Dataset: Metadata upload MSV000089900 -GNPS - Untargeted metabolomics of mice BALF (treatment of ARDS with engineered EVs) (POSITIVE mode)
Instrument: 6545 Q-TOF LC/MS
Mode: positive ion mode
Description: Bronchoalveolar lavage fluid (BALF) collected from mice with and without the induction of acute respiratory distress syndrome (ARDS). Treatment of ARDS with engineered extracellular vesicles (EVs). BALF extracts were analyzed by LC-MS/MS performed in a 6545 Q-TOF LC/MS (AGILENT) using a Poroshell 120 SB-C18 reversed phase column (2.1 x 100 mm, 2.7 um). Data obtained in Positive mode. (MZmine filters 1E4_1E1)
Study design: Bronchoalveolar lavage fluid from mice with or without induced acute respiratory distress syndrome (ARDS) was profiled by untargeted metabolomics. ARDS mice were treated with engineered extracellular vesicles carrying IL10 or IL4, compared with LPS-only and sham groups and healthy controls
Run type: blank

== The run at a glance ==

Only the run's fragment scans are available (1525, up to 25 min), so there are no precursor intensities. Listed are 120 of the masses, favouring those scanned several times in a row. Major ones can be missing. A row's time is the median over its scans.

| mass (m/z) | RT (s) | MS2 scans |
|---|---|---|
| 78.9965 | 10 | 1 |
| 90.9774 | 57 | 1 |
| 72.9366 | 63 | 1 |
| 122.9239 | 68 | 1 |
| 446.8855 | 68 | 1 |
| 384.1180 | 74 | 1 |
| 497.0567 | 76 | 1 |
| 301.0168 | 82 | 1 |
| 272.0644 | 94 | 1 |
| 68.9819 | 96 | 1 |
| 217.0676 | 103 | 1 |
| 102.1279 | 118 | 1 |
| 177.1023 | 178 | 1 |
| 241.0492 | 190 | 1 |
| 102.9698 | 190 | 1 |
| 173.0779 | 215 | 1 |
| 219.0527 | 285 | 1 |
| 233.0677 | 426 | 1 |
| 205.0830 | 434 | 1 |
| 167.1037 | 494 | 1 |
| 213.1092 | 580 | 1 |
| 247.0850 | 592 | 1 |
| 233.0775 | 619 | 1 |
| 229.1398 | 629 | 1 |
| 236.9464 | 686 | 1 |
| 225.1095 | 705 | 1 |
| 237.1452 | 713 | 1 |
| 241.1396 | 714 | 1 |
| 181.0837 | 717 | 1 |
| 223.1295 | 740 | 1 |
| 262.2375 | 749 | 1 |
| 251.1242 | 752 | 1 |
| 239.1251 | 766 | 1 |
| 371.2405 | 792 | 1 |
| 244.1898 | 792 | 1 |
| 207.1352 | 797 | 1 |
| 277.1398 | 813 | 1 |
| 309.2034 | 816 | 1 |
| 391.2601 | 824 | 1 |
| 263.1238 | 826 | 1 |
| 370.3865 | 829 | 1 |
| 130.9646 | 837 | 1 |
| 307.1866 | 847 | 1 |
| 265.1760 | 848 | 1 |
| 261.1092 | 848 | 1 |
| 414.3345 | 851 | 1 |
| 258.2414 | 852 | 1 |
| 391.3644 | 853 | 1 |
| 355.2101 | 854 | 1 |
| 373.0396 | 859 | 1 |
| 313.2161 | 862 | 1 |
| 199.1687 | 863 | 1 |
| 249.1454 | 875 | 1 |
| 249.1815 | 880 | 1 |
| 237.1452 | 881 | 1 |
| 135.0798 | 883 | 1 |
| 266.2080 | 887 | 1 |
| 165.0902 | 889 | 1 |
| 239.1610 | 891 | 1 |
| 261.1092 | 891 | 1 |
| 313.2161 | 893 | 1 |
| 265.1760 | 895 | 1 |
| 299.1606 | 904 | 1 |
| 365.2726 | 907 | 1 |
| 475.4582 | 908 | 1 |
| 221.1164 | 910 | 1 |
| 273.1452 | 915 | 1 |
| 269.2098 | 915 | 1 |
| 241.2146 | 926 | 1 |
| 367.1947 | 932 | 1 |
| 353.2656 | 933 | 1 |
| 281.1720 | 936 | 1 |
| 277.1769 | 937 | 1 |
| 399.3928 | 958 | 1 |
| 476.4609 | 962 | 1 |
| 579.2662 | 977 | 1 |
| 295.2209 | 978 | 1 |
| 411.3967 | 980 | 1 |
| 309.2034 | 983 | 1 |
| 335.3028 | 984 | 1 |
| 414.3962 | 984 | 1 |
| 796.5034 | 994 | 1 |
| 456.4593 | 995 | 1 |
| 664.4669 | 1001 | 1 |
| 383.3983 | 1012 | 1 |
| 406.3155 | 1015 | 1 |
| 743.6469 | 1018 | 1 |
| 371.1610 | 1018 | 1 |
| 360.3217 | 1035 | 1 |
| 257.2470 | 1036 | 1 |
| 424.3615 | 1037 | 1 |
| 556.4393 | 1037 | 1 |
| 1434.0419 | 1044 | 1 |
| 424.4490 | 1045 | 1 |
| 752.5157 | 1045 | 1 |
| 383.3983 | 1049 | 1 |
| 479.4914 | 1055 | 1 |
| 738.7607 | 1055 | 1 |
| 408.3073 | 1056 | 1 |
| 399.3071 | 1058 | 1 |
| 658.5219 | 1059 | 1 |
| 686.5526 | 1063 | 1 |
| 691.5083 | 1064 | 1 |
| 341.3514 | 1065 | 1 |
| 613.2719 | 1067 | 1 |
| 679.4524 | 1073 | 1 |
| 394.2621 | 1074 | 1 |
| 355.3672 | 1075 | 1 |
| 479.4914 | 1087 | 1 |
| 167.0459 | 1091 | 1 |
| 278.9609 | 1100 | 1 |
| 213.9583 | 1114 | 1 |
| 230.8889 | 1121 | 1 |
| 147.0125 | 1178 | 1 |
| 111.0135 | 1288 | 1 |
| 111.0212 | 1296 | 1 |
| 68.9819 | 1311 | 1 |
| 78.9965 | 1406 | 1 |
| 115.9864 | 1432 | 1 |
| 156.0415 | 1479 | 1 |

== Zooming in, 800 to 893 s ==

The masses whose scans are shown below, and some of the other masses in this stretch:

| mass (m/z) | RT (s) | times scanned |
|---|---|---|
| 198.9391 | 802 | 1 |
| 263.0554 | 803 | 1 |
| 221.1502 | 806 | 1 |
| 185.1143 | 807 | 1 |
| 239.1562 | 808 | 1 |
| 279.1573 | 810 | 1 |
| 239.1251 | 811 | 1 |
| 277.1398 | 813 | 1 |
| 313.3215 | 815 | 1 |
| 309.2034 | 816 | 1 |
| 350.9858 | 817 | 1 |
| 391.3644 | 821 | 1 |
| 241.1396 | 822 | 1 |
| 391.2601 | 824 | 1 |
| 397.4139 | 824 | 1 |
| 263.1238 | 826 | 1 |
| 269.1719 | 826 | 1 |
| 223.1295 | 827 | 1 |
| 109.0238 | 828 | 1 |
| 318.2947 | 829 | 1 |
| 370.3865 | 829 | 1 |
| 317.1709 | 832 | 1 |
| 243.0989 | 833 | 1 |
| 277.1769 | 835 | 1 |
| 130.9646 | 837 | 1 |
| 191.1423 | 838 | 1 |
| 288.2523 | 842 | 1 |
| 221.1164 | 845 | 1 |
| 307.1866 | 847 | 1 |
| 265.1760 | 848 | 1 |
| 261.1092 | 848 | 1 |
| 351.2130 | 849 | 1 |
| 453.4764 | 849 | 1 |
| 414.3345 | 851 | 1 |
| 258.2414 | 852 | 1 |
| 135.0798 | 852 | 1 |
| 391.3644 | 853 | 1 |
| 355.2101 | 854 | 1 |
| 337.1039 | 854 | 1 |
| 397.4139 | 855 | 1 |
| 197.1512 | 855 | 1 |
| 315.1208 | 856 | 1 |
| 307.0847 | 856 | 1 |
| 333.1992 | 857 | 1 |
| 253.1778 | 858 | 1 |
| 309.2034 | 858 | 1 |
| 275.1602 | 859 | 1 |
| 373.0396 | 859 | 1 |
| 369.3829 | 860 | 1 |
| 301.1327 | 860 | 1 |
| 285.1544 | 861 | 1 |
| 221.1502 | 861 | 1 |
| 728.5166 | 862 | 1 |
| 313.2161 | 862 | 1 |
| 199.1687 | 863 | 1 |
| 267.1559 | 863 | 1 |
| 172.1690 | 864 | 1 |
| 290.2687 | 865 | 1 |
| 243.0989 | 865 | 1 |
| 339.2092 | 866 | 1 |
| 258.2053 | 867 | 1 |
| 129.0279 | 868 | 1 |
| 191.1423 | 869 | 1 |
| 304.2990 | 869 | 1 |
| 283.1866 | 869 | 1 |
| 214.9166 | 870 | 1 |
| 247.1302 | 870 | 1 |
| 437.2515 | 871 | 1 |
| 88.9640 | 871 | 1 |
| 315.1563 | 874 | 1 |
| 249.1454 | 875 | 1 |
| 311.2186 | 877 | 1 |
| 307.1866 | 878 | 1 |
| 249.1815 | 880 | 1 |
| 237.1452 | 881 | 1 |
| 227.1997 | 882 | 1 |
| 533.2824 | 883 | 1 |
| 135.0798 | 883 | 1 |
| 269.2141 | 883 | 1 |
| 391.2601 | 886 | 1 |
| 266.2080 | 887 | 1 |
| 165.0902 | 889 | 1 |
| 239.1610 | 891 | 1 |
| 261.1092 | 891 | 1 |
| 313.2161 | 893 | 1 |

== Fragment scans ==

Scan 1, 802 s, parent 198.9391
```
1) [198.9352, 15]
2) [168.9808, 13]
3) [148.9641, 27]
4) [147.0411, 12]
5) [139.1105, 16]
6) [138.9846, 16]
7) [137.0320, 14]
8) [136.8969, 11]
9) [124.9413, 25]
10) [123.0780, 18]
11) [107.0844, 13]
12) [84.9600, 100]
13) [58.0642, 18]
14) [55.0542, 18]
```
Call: Not annotated.

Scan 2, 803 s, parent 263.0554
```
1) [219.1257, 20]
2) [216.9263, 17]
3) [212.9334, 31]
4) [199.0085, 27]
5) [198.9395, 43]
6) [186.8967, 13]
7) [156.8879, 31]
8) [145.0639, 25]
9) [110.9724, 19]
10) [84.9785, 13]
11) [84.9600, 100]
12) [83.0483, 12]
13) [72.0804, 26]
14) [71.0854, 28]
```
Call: No confident match or formula.

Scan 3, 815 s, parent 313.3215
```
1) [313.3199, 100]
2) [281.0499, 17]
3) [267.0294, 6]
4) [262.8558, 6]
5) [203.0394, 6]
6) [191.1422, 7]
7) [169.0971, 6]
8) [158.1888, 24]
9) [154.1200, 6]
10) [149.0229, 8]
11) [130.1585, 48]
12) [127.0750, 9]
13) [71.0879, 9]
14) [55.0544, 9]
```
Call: Best ion formula, uncertain: C19H41N2O+.

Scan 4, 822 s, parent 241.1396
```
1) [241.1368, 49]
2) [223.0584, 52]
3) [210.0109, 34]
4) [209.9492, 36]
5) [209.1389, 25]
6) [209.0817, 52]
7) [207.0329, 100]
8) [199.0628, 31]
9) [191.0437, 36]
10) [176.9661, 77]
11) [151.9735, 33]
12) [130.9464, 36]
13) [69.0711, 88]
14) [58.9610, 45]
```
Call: Unknown.

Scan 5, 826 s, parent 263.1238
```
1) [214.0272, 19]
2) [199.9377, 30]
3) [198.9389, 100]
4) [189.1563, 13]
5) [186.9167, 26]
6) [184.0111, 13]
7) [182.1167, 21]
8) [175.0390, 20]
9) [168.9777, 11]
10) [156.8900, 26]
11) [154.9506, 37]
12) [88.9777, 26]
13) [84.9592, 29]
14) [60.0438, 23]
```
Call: Precursor loses C8H13NO5 to 60.0438.

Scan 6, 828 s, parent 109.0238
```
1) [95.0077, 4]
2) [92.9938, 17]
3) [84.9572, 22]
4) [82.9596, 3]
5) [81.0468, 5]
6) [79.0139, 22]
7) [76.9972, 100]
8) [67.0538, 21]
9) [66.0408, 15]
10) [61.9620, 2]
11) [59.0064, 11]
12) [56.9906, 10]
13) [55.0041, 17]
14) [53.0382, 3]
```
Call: Precursor loses CH2O to 79.0139, CH4O to 76.9972.

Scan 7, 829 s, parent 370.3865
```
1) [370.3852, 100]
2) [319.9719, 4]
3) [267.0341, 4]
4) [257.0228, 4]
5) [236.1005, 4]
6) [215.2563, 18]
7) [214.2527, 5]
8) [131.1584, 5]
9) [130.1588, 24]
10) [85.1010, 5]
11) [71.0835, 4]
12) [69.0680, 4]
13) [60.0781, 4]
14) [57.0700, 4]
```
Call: Not annotated.

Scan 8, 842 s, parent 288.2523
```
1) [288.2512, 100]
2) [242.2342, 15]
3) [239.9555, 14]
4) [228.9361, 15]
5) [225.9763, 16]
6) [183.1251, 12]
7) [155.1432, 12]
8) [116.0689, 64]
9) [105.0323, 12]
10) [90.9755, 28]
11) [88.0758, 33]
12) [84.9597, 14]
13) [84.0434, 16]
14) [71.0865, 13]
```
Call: Best ion formula, uncertain: C16H34NO3+.

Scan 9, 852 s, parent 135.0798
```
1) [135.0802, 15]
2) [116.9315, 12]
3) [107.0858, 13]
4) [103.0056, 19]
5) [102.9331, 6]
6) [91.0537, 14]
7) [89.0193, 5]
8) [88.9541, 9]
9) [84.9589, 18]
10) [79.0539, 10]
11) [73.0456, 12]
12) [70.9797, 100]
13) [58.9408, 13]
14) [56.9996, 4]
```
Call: Best ion formula, uncertain: C9H11O+. Some main peaks are unassigned, so the spectrum may be mixed.

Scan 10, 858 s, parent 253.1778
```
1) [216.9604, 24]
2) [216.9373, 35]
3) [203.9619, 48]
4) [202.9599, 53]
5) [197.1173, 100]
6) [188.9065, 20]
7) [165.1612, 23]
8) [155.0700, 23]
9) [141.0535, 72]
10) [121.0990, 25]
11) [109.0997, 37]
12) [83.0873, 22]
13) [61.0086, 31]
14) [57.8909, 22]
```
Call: No confident match or formula.

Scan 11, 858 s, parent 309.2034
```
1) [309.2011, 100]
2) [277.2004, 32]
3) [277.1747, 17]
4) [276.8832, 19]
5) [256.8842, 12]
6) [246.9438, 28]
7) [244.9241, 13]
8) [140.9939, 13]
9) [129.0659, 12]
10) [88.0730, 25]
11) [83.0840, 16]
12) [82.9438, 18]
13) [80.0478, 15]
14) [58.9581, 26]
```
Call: Precursor loses CH4O to 277.1747.

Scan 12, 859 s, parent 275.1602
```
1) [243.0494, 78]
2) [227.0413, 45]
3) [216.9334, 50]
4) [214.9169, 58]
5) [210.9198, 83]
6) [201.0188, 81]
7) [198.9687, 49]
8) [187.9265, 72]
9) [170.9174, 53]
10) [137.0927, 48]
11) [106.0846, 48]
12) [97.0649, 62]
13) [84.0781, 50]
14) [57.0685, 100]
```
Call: No confident match or formula.

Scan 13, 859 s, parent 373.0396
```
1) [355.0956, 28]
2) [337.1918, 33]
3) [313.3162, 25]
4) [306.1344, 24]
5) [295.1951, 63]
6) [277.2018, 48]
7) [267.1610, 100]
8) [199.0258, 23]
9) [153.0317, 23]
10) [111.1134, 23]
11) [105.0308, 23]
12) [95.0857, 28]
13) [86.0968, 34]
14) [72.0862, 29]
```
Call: Not annotated.

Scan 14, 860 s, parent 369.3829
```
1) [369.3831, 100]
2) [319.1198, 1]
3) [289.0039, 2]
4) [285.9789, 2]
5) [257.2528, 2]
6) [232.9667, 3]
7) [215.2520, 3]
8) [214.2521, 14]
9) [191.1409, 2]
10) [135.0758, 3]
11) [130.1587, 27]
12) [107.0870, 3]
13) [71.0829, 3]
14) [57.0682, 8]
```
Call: [M+H]+ of C23H48N2O; a weak lead is 1-octyl-3-tetradecylurea, CCCCCCCCCCCCCCNC(=O)NCCCCCCCC or something close to it. Class: Organic carbonic acids and derivatives. A better scan would help confirm this.

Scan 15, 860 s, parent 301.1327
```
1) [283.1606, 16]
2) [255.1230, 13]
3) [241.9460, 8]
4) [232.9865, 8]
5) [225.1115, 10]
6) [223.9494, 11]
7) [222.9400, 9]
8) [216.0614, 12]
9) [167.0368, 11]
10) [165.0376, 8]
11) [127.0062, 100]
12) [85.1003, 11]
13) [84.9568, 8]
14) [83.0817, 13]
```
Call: No annotation.

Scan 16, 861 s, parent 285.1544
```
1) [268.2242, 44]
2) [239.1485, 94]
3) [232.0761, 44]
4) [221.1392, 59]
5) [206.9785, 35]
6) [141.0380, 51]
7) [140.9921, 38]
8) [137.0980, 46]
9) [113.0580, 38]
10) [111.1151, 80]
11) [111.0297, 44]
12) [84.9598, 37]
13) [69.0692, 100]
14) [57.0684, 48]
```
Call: Precursor loses CH2O2 to 239.1485, CH2O2 + H2O to 221.1392. Tentative formulas, best first: C11H25O8+, score 0.41.

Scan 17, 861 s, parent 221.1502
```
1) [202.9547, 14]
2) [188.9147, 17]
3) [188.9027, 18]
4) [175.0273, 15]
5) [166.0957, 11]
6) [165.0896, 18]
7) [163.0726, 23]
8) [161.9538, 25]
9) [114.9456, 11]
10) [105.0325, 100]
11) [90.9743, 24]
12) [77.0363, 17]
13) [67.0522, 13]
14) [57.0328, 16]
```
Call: Best ion formula, uncertain: C12H22NaO2+. Another ion of the same compound would help confirm this.

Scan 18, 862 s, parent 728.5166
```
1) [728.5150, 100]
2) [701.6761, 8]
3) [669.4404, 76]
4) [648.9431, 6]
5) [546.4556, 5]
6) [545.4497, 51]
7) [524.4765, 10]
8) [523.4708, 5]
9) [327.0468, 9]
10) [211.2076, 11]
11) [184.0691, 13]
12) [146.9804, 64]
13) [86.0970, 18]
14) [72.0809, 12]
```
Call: Precursor loses C3H9N to 669.4404. C38H76NNaO8P+; most likely C38H76NO8P as [M+Na]+. No structure assigned. Class: Glycerophospholipids.

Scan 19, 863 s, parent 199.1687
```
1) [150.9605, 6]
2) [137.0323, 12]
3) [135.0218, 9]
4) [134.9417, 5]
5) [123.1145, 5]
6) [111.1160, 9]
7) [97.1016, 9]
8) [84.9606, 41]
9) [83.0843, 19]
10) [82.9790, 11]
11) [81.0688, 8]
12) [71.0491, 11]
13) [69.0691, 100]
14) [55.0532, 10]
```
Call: Fragment formulas: 83.0843 C6H11+, 69.0691 C5H9+. Best ion formula, uncertain: C12H23O2+.
Chance of each structure for C12H22O2 [M+H]+: Citronellyloxyacetaldehyde, CC(C)=CCCC(C)CCOCC=O: 0.09; Citronellyl acetate, CC(=O)OCCC(C)CCC=C(C)C: 0.05; 5-Dodecanolide, CCCCCCCC1CCCC(=O)O1: 0.05; not listed: 0.81

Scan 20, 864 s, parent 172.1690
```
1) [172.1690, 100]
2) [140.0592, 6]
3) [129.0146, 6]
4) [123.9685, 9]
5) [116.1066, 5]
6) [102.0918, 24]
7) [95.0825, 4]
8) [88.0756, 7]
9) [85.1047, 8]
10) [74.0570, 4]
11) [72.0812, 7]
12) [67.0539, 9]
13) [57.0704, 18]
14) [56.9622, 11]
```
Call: Precursor loses C4H8 to 116.1066. C10H22NO+; most likely C10H21NO as [M+H]+. No structure assigned.
Chance of each structure for C10H21NO [M+H]+: Decanamide, CCCCCCCCCC(N)=O: 0.13; not listed: 0.87

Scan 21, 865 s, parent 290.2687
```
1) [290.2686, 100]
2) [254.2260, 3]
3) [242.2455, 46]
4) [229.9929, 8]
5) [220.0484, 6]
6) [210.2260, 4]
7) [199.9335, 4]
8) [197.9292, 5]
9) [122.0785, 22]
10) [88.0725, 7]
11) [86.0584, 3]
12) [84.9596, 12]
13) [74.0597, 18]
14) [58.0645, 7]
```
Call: C16H36NO3+; most likely C16H35NO3 as [M+H]+. No structure assigned. A better scan would help confirm this.

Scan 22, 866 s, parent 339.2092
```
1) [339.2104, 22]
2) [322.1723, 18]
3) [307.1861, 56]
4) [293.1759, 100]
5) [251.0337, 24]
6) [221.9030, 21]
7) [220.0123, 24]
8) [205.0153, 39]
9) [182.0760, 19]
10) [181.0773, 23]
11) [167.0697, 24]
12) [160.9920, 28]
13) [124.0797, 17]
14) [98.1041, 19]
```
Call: Best ion formula, uncertain: C21H27N2O2+. Some main peaks are unassigned, so the spectrum may be mixed.

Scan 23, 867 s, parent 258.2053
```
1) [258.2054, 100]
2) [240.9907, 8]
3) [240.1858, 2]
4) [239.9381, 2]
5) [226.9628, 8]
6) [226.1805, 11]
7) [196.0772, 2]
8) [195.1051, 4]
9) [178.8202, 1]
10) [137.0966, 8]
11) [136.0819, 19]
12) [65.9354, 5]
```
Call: Precursor loses CH4O to 226.1805. Best ion formula, uncertain: C14H28NO3+. A better scan would help confirm this.

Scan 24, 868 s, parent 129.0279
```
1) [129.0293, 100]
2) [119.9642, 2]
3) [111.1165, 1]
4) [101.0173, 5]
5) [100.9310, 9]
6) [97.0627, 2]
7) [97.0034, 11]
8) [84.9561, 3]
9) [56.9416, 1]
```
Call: Reads as inorganic or metal-containing ion. A better scan would help confirm this.

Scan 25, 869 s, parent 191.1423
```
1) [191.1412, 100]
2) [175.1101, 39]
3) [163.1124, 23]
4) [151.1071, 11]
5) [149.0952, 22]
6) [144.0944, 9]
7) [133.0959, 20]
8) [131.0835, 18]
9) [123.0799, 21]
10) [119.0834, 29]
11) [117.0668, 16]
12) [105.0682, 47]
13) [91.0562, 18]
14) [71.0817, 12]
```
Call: Precursor loses C3H6 to 149.0952, C5H8 to 123.0799. Assigned ions: 175.1101 C12H15O+, 163.1124 C11H15O+, 105.0682 C8H9+. Best ion formula, uncertain: C13H19O+.
Chance of each structure for C13H18O [M+H]+: 3-(4-Isopropylphenyl)isobutyraldehyde, CC(C=O)Cc1ccc(C(C)C)cc1: 0.26; 4-[(E)-but-2-enylidene]-3,5,5-trimethylcyclohex-2-en-1-one, CC=CC=C1C(C)=CC(=O)CC1(C)C: 0.08; Megastigmatrienone, C=CC=CC1C(C)=CC(=O)CC1(C)C: 0.05; not listed: 0.61

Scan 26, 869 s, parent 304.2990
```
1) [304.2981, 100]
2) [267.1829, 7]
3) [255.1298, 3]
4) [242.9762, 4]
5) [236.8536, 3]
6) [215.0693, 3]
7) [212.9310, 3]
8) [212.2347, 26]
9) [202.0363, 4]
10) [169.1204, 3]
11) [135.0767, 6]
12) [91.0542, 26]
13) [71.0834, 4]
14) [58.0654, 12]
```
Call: Peaks explained: 212.2347 C14H30N+, 91.0542 C7H7+, 58.0654 C3H8N+. Ion formula C21H38N+; adduct and structure open. Class: Benzene and substituted derivatives.

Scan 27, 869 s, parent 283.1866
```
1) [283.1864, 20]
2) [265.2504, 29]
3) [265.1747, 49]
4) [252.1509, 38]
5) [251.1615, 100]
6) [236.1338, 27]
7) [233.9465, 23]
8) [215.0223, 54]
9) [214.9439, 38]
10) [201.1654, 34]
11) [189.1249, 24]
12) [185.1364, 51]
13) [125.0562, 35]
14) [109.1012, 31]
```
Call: Precursor loses H2O to 265.1747, CH4O to 251.1615.

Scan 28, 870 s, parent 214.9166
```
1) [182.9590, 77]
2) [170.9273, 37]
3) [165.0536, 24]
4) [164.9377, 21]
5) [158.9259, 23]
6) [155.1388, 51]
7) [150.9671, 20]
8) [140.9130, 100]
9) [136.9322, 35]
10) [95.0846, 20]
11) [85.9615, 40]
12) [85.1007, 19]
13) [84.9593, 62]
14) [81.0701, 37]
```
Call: Precursor loses CO2 to 170.9273.

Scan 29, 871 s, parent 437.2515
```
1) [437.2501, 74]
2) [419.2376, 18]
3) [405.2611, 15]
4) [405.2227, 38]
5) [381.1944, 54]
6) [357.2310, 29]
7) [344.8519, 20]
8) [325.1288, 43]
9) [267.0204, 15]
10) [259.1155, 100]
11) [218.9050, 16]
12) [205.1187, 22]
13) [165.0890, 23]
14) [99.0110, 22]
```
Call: Precursor loses H2O to 419.2376, CH4O to 405.2227.

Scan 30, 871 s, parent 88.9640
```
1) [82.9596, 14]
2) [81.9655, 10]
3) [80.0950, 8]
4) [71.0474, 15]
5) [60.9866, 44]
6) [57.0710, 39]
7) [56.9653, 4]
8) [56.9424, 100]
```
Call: Reads as inorganic or metal-containing ion.

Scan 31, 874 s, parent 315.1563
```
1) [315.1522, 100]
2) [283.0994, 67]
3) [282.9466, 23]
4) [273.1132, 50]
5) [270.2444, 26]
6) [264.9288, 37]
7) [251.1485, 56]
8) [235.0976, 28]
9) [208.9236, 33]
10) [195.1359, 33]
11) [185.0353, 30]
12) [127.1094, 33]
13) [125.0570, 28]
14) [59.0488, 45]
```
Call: Unknown.

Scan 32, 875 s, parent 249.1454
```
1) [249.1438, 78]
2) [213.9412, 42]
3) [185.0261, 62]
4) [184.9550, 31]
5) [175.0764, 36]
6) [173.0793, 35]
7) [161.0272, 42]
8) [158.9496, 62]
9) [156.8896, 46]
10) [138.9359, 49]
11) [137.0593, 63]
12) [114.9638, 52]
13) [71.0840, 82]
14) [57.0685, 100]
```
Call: No confident match or formula.

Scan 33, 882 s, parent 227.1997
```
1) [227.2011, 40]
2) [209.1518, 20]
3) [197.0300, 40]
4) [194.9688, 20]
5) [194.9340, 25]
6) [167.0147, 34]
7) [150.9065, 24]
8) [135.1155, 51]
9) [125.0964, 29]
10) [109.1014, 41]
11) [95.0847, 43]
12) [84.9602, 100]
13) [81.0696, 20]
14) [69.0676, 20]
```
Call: Best ion formula, uncertain: C14H27O2+. Another ion of the same compound would help confirm this. Some main peaks are unassigned, so the spectrum may be mixed.

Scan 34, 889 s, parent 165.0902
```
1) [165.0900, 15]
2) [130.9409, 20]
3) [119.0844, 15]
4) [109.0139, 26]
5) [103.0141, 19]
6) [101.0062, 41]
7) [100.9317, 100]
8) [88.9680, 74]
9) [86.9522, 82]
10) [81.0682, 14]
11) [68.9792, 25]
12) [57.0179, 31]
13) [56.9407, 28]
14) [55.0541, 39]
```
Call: Precursor loses CH2O2 to 119.0844.

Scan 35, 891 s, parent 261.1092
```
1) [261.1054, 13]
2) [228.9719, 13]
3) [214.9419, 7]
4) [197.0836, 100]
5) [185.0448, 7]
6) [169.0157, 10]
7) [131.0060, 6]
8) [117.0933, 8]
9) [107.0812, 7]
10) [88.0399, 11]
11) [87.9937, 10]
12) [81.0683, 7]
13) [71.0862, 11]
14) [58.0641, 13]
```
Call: Unassigned.

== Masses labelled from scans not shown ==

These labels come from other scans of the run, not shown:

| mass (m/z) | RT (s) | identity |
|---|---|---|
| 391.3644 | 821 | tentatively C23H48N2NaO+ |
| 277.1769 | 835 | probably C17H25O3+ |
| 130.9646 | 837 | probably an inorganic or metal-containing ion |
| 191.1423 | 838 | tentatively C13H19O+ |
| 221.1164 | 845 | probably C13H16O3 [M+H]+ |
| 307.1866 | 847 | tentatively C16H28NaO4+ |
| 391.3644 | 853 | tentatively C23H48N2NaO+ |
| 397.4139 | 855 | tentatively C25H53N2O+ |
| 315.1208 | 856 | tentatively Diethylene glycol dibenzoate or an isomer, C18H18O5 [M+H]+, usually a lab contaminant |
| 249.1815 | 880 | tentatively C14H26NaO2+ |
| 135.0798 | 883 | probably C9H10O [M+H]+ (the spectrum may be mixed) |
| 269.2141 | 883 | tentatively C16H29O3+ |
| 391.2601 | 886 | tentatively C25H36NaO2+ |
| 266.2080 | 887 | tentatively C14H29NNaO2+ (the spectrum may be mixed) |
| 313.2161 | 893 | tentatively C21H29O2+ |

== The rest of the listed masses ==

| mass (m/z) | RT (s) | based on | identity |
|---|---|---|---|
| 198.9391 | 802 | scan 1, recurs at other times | no label (perhaps background, or a peak's tail) |
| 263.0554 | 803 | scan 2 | no label |
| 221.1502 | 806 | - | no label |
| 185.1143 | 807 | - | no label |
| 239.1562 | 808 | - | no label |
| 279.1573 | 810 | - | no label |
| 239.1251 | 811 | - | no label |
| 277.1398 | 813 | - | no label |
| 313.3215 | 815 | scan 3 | tentatively C19H41N2O+ |
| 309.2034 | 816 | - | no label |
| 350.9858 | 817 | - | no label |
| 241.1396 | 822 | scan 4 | no label |
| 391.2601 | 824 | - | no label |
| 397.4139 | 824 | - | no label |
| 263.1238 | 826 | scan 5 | no label |
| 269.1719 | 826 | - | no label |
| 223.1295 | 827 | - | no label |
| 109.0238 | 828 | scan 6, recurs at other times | no label (perhaps background, or a peak's tail) |
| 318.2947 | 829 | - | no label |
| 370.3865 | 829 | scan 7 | no label |
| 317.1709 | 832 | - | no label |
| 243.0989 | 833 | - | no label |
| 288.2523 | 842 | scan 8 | tentatively C16H34NO3+ |
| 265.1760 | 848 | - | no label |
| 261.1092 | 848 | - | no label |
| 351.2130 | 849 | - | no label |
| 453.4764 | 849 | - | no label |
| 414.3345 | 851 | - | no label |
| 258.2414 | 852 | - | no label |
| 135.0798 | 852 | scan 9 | tentatively C9H11O+ (the spectrum may be mixed) |
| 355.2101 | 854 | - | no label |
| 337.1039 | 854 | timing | probably [M+Na]+ of the molecule that gives 315.1208 (tentatively Diethylene glycol dibenzoate or an isomer), usually a lab contaminant |
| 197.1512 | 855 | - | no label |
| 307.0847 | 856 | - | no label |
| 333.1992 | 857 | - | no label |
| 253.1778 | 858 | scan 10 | no label |
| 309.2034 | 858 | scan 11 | no label |
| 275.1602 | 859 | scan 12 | no label |
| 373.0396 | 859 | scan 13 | no label |
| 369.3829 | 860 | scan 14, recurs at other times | tentatively 1-octyl-3-tetradecylurea or an isomer, C23H48N2O [M+H]+, usually a lab contaminant (perhaps background, or a peak's tail) |
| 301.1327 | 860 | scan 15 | no label |
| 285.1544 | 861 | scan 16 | no label |
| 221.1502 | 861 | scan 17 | tentatively C12H22NaO2+ |
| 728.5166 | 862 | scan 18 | probably C38H76NO8P [M+Na]+ |
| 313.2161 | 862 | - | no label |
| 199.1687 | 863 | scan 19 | tentatively C12H23O2+ |
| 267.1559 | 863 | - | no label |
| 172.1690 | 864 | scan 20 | probably C10H21NO [M+H]+ |
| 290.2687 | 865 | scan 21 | probably C16H35NO3 [M+H]+ |
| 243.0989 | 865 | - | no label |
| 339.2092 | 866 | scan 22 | tentatively C21H27N2O2+ (the spectrum may be mixed) |
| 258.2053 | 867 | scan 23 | tentatively C14H28NO3+ |
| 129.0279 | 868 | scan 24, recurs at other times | probably an inorganic or metal-containing ion (perhaps background, or a peak's tail) |
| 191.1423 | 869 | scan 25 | tentatively C13H19O+ |
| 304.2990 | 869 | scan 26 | C21H38N+ |
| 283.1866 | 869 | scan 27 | no label |
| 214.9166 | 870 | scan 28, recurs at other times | no label (perhaps background, or a peak's tail) |
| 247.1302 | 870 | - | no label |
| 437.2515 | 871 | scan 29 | no label |
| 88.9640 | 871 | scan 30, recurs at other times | probably an inorganic or metal-containing ion (perhaps background, or a peak's tail) |
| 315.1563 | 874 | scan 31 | no label |
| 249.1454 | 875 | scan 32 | no label |
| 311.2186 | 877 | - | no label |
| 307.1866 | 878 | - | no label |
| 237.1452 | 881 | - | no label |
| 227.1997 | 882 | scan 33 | tentatively C14H27O2+ (the spectrum may be mixed) |
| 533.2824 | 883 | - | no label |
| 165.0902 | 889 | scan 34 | no label |
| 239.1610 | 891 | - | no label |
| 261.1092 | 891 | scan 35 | no label |

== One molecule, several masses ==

- At 856 s, 2 masses probably come from one molecule, tentatively Diethylene glycol dibenzoate or an isomer (C18H18O5), usually a lab contaminant: 315.1208 [M+H]+ and 337.1039 [M+Na]+.